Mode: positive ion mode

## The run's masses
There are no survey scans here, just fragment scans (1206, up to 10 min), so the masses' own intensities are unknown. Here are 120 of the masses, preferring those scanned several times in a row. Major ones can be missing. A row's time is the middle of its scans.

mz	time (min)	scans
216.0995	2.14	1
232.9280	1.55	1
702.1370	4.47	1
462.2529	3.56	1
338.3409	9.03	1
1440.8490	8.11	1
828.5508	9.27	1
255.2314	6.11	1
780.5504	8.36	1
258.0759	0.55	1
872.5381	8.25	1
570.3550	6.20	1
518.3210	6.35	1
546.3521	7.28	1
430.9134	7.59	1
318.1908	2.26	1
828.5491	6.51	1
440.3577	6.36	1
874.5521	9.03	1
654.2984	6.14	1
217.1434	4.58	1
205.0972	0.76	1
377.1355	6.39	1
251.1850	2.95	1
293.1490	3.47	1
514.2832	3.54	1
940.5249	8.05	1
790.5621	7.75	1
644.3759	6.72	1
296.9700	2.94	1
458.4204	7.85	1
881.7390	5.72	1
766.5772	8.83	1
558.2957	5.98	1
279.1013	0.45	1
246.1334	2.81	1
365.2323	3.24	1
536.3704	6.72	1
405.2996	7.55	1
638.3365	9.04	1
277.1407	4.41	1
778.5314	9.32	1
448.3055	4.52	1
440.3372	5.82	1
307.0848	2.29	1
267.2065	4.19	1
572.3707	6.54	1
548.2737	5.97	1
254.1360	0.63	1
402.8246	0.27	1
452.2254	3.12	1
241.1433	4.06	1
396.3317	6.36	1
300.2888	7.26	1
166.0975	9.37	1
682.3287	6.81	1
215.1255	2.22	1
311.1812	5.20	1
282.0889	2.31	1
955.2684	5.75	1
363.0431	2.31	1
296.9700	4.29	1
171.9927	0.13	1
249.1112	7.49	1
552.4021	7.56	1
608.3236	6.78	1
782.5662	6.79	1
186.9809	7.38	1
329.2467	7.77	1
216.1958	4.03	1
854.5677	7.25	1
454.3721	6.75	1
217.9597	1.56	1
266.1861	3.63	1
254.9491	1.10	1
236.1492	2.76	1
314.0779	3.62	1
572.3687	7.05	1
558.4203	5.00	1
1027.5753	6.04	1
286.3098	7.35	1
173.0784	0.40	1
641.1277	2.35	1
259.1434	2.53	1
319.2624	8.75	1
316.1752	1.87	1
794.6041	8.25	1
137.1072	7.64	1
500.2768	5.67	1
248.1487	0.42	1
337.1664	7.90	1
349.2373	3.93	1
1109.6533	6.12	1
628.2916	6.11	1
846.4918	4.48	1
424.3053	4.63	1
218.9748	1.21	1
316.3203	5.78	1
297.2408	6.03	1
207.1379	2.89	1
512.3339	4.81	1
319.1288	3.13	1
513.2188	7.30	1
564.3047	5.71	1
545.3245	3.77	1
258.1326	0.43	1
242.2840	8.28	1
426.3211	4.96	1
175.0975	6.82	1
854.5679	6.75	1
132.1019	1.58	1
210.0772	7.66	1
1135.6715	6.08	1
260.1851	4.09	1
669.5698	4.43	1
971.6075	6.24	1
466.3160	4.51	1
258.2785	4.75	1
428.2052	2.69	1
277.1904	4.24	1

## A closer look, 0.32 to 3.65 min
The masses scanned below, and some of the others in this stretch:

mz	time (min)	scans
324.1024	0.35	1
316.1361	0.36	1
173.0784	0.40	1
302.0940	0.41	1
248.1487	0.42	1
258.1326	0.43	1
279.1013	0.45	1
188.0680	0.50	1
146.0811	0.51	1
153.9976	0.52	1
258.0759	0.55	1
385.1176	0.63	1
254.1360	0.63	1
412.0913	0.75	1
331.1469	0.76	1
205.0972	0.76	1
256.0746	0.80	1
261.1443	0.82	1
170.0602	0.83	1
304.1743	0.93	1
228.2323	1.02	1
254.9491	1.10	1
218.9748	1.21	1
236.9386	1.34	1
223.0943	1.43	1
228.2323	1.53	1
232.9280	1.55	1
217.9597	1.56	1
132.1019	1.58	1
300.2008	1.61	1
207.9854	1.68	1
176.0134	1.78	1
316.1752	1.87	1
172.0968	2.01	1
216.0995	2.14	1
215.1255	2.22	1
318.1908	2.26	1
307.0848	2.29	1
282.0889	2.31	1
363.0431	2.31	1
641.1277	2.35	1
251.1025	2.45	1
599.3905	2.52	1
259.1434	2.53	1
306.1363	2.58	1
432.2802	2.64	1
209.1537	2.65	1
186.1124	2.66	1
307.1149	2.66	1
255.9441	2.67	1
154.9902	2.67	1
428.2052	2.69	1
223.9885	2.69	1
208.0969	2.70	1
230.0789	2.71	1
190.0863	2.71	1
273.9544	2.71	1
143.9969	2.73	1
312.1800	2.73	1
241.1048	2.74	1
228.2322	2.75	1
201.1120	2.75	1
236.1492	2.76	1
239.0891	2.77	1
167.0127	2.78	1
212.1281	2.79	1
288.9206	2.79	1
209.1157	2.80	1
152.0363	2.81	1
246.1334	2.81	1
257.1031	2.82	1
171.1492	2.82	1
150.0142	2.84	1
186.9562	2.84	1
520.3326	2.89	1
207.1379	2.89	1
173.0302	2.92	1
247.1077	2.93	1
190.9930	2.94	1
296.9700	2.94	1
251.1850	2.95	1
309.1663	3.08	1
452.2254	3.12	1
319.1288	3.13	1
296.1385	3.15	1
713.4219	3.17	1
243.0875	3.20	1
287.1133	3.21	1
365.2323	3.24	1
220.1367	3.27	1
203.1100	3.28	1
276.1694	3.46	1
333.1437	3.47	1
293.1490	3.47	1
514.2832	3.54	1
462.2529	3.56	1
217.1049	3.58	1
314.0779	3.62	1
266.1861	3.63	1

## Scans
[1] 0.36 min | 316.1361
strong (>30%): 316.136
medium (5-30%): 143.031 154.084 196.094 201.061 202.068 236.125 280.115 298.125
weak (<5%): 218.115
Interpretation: The ion is C12H23NNaO7+. Estimated probability 1.00.
Assigned peaks: 143.031 C4H8NaO4+; 154.084 C6H13NNaO2+; 196.094 C8H15NNaO3+; 202.068 C6H13NNaO5+; 236.125 C11H19NNaO3+; 298.125 C12H21NNaO6+; 316.136 precursor

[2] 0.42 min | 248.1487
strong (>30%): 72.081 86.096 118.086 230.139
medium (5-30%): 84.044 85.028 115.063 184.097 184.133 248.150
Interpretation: Ion C11H22NO5+, likely [M+H]+ of C11H21NO5; structure open. Estimated probability 0.94. Likely class: Carboxylic acids and derivatives.
Ranked candidates for C11H21NO5 [M+H]+: CC(C)C(NC(=O)C(O)C(C)(C)CO)C(=O)O (in silico), p=0.11; other, p=0.89
Assigned peaks: 72.081 C4H10N+; 84.044 C4H6NO+; 85.028 C4H5O2+; 86.096 C5H12N+; 118.086 C5H12NO2+; 184.097 C9H14NO3+; 184.133 C10H18NO2+; 230.139 C11H20NO4+; 248.150 precursor

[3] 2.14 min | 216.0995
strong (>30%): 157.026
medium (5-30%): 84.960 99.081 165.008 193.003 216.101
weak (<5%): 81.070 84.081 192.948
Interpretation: The ion is C11H15NNaO2+. This ion alone may not settle the call. Estimated probability 0.98.
Assigned peaks: 81.070 C6H9+; 84.081 C5H10N+; 99.081 C6H11O+; 157.026 C8H6NaO2+; 216.101 precursor

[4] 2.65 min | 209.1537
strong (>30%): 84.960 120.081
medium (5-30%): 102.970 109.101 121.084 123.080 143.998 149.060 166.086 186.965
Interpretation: By mass alone: 123.080 C8H11O+, 109.101 C8H13+.

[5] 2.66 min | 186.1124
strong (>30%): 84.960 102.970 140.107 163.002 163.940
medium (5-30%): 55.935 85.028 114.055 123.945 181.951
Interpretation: The ion is C9H16NO3+. This scan alone may not settle the call. Much of the strong signal is not assigned to this ion.

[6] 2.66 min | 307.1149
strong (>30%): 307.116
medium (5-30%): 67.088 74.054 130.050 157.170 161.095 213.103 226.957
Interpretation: Best ion formula, uncertain: C14H20NaO6+. This ion alone may not settle the call.

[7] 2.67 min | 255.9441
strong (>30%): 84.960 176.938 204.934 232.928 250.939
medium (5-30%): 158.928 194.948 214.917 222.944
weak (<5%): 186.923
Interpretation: Reads as inorganic or metal-containing ion. Estimated probability 0.80.

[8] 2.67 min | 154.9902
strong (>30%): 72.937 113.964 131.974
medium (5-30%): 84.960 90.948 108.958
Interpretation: Reads as inorganic or metal-containing ion. Estimated probability 0.80.

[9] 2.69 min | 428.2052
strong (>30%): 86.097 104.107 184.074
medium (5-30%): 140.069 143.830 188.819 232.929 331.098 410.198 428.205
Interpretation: Likely the lipid LPC 9:1;O2 (C17H34NO9P, [M+H]+). Estimated probability 0.77.
Assigned peaks: 86.097 C5H12N+; 104.107 C5H14NO+; 184.074 C5H15NO4P+; 428.205 precursor

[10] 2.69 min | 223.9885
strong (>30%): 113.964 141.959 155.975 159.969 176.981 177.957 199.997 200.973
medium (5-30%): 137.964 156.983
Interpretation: Reads as inorganic or metal-containing ion. Estimated probability 0.80.

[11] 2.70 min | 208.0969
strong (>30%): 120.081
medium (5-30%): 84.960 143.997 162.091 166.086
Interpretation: C11H13NO3, seen as [M+H]+. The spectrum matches N-acetylphenylalanine, CC(=O)NC(Cc1ccccc1)C(=O)O (MSI level 2).
Assigned peaks: 120.081 C8H10N+ phenylalanine immonium; 162.091 C10H12NO+; 166.086 C9H12NO2+

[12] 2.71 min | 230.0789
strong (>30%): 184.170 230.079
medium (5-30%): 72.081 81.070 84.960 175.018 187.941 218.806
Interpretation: Appears at about the same time as scan 11, and together they fit one molecule, C11H13NO3, as [M+H]+ there and [M+Na]+ here. That would make the ion C11H13NNaO3+.

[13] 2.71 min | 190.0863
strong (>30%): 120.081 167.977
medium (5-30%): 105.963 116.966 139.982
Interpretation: Tentatively N-acetylphenylalanine, CC(=O)NC(Cc1ccccc1)C(=O)O (C11H13NO3, [M+H-H2O]+). Estimated probability 0.59.
Ranked candidates: N-acetylphenylalanine, CC(=O)NC(Cc1ccccc1)C(=O)O as [M+H-H2O]+, p=0.59; 4-benzyl-2-methyl-4H-1,3-oxazol-5-one, CC1=NC(Cc2ccccc2)C(=O)O1 as [M+H]+, p=0.07; other, p=0.34
Assigned peaks: 120.081 C8H10N+

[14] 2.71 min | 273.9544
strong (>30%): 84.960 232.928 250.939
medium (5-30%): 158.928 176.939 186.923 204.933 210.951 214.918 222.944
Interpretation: Reads as inorganic or metal-containing ion. Estimated probability 0.80.

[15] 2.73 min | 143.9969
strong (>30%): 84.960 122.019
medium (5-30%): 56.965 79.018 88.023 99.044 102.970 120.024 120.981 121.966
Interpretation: Reads as inorganic or metal-containing ion. This scan alone may not settle the call. Estimated probability 0.78.

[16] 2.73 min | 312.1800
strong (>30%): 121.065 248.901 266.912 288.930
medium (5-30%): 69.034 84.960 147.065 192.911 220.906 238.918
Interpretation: Best ion formula, uncertain: C16H26NO5+. This ion alone may not settle the call. Much of the strong signal is not assigned to this ion.

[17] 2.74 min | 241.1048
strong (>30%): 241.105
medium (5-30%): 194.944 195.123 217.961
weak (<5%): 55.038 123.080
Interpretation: The ion is C10H18NaO5+. This ion alone may not settle the call.

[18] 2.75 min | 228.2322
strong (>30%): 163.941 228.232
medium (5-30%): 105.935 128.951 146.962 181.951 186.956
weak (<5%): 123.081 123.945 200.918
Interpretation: Reads as inorganic or metal-containing ion. Estimated probability 0.80.

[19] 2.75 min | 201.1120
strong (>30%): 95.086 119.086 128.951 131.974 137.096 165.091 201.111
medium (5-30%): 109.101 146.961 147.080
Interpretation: Ion C10H17O4+, likely [M+H]+ of C10H16O4; structure open. Estimated probability 0.80.
Assigned peaks: 95.086 C7H11+; 109.101 C8H13+; 119.086 C9H11+; 137.096 C9H13O+; 147.080 C10H11O+; 165.091 C10H13O2+; 201.111 precursor

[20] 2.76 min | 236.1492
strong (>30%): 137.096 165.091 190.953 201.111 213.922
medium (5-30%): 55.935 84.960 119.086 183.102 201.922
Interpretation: The ion is C10H22NO5+. This scan alone may not settle the call. Much of the strong signal is not assigned to this ion.

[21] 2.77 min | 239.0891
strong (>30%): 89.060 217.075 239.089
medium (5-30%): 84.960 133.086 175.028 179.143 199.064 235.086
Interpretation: Best ion formula, uncertain: C10H16NaO5+. This scan alone may not settle the call.

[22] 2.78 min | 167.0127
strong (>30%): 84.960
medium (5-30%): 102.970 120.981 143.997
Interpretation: Reads as inorganic or metal-containing ion. Estimated probability 0.80.

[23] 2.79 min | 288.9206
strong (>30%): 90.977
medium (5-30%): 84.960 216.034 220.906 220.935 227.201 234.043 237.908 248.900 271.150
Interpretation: Reads as inorganic or metal-containing ion. Estimated probability 0.80.

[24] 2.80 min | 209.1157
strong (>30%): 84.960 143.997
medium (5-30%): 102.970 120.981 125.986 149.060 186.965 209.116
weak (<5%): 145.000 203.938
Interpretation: Best ion formula, uncertain: C10H18NaO3+. The call may need more than this one scan. Much of the strong signal is not assigned to this ion.

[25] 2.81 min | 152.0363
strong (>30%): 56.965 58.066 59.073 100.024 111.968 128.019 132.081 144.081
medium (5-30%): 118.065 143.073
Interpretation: By mass alone: 58.066 C3H8N+.

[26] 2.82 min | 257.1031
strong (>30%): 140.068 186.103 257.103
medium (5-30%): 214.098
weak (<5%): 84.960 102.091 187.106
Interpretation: [M+H]+ of C13H12N4O2, probably Lumiflavin, Cc1cc2nc3c(O)nc(=O)nc-3n(C)c2cc1C. Estimated probability 0.81.
Ranked candidates for C13H12N4O2 [M+H]+: Lumiflavin, Cc1cc2nc3c(O)nc(=O)nc-3n(C)c2cc1C, p=0.81; other, p=0.19
Assigned peaks: 186.103 C11H12N3+; 214.098 C12H12N3O+; 257.103 precursor

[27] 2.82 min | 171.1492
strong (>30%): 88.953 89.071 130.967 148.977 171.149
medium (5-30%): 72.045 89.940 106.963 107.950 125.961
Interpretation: Best ion formula, uncertain: C9H19N2O+. Much of the strong signal is not assigned to this ion.

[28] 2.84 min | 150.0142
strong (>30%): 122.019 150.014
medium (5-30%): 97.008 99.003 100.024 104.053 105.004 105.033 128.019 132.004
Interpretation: Mass differences fit H2O to 132.004, CO to 122.019.

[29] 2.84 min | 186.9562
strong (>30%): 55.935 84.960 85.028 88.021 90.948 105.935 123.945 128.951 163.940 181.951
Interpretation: Reads as inorganic or metal-containing ion. Estimated probability 0.80.

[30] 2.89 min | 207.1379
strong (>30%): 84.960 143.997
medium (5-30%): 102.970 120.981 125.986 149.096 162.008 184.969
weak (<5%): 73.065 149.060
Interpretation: Best ion formula, uncertain: C13H19O2+. The call may need more than this one scan. Much of the strong signal is not assigned to this ion.

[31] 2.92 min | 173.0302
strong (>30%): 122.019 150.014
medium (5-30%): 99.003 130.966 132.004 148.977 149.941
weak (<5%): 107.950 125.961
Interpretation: Reads as inorganic or metal-containing ion. This scan alone may not settle the call. Estimated probability 0.78.

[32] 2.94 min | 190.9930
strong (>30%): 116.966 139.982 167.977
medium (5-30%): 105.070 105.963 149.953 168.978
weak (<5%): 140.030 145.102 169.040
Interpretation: Reads as inorganic or metal-containing ion. Estimated probability 0.80.

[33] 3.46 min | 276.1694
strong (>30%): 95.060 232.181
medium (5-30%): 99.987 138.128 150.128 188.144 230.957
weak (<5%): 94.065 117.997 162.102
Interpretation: The ion is C15H22N3O2+. Estimated probability 0.95.
Ranked candidates for C15H21N3O2 [M+H]+: CCCCCc1cccn1C(Cc1cnc[nH]1)C(=O)O (in silico), p=0.12; other, p=0.88
Assigned peaks: 94.065 C6H8N+; 95.060 C5H7N2+; 138.128 C9H16N+; 150.128 C10H16N+; 162.102 C9H12N3+; 188.144 C13H18N+; 232.181 C14H22N3+

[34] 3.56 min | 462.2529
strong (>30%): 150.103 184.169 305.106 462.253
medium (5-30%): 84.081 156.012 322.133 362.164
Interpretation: Tentative formulas, best first: C23H36N5O3S+, score 0.19. By mass alone: 150.103 C8H12N3+, 84.081 C5H10N+.

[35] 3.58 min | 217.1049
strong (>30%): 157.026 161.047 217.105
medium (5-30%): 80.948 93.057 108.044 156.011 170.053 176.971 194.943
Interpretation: By mass alone: 108.044 C6H6NO+.

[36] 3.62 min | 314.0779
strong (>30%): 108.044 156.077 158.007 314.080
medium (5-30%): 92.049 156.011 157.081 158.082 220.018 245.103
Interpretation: By mass alone: 158.082 C7H12NO3+, 156.077 C6H10N3O2+, 108.044 C6H6NO+, 92.049 C6H6N+.

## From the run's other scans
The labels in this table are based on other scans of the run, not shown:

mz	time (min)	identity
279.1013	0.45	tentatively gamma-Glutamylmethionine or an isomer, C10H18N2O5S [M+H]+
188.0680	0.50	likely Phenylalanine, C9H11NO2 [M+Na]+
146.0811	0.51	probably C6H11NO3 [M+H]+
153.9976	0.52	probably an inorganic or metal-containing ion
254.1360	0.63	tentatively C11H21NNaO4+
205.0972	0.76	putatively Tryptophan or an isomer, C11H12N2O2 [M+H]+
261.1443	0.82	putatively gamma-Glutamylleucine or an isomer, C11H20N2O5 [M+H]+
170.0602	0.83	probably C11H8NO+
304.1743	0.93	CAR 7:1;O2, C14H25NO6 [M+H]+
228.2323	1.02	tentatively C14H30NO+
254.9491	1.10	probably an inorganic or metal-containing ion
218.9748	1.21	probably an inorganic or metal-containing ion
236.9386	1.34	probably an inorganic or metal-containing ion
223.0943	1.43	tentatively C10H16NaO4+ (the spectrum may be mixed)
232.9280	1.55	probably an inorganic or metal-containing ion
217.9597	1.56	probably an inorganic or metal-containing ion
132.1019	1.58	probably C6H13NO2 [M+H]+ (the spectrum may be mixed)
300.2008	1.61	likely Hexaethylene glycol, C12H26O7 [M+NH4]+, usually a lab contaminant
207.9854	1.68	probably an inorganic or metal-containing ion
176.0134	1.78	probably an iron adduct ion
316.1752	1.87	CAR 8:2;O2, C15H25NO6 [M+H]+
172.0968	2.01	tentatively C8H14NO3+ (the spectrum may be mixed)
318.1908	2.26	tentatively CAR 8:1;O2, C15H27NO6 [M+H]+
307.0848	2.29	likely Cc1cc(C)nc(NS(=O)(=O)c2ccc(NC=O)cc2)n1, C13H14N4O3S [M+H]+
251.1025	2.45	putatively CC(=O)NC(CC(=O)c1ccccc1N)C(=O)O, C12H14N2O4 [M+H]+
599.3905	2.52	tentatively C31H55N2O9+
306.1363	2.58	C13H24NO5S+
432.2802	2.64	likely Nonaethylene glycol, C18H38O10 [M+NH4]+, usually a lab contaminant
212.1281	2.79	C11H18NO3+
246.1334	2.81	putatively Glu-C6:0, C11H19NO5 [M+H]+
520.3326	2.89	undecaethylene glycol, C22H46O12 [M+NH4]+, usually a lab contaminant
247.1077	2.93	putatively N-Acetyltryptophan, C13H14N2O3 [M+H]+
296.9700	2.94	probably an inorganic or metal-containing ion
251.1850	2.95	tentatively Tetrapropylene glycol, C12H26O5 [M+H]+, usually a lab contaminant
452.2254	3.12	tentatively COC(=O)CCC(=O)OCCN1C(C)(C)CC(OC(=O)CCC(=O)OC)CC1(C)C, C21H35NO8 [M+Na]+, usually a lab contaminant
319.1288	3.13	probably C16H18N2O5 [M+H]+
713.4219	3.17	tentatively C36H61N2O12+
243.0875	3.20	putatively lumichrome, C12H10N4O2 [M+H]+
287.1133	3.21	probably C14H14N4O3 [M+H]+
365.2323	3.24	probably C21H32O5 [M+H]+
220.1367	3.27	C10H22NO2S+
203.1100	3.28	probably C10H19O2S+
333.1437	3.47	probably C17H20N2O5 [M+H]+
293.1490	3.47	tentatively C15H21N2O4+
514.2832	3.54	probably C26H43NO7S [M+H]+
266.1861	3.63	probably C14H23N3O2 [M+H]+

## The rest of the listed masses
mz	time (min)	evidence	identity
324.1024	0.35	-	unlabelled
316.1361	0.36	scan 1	C12H23NNaO7+
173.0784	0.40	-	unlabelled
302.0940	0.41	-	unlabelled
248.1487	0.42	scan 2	probably C11H21NO5 [M+H]+
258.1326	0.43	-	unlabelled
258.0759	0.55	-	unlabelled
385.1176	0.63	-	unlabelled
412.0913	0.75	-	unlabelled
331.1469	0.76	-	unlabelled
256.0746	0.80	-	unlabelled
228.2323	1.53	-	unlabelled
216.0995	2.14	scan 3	probably C11H15NNaO2+
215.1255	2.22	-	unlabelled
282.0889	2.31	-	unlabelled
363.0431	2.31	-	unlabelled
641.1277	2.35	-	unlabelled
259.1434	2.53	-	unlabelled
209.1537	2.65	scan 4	unlabelled
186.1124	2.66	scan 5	probably C9H16NO3+ (the spectrum may be mixed)
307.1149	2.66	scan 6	tentatively C14H20NaO6+
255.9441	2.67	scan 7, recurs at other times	probably an inorganic or metal-containing ion (perhaps background, or a peak's tail)
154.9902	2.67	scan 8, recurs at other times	probably an inorganic or metal-containing ion (perhaps background, or a peak's tail)
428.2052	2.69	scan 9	likely LPC 9:1;O2, C17H34NO9P [M+H]+
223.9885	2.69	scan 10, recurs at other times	probably an inorganic or metal-containing ion (perhaps background, or a peak's tail)
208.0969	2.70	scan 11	putatively N-acetylphenylalanine, C11H13NO3 [M+H]+
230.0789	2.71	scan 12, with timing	probably [M+Na]+ of the molecule that gives 208.0969 (putatively N-acetylphenylalanine)
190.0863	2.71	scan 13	tentatively N-acetylphenylalanine, C11H13NO3 [M+H-H2O]+
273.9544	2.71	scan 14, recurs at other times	probably an inorganic or metal-containing ion (perhaps background, or a peak's tail)
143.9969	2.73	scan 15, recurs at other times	probably an inorganic or metal-containing ion (perhaps background, or a peak's tail)
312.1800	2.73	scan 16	tentatively C16H26NO5+ (the spectrum may be mixed)
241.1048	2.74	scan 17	probably C10H18NaO5+
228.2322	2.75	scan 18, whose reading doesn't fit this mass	unlabelled
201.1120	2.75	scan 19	probably C10H16O4 [M+H]+
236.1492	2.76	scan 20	probably C10H22NO5+ (the spectrum may be mixed)
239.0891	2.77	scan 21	tentatively C10H16NaO5+
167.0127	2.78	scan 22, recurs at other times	probably an inorganic or metal-containing ion (perhaps background, or a peak's tail)
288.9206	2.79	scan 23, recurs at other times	probably an inorganic or metal-containing ion (perhaps background, or a peak's tail)
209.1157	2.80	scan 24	tentatively C10H18NaO3+ (the spectrum may be mixed)
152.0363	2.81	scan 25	unlabelled
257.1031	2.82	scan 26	likely Lumiflavin, C13H12N4O2 [M+H]+
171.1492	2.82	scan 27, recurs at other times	tentatively C9H19N2O+ (the spectrum may be mixed) (perhaps background, or a peak's tail)
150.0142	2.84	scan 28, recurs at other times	unlabelled (perhaps background, or a peak's tail)
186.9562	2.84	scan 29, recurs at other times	probably an inorganic or metal-containing ion (perhaps background, or a peak's tail)
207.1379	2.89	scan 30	tentatively C13H19O2+ (the spectrum may be mixed)
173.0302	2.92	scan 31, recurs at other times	probably an inorganic or metal-containing ion (perhaps background, or a peak's tail)
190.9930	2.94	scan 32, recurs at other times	probably an inorganic or metal-containing ion (perhaps background, or a peak's tail)
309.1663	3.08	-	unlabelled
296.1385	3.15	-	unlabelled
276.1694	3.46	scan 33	C15H22N3O2+
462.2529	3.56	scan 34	unlabelled
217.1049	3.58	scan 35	unlabelled
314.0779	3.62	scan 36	unlabelled

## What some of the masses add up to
- At 2.70 min, 2 masses probably come from one molecule, putatively N-acetylphenylalanine (C11H13NO3): 208.0969 [M+H]+ and 230.0789 [M+Na]+.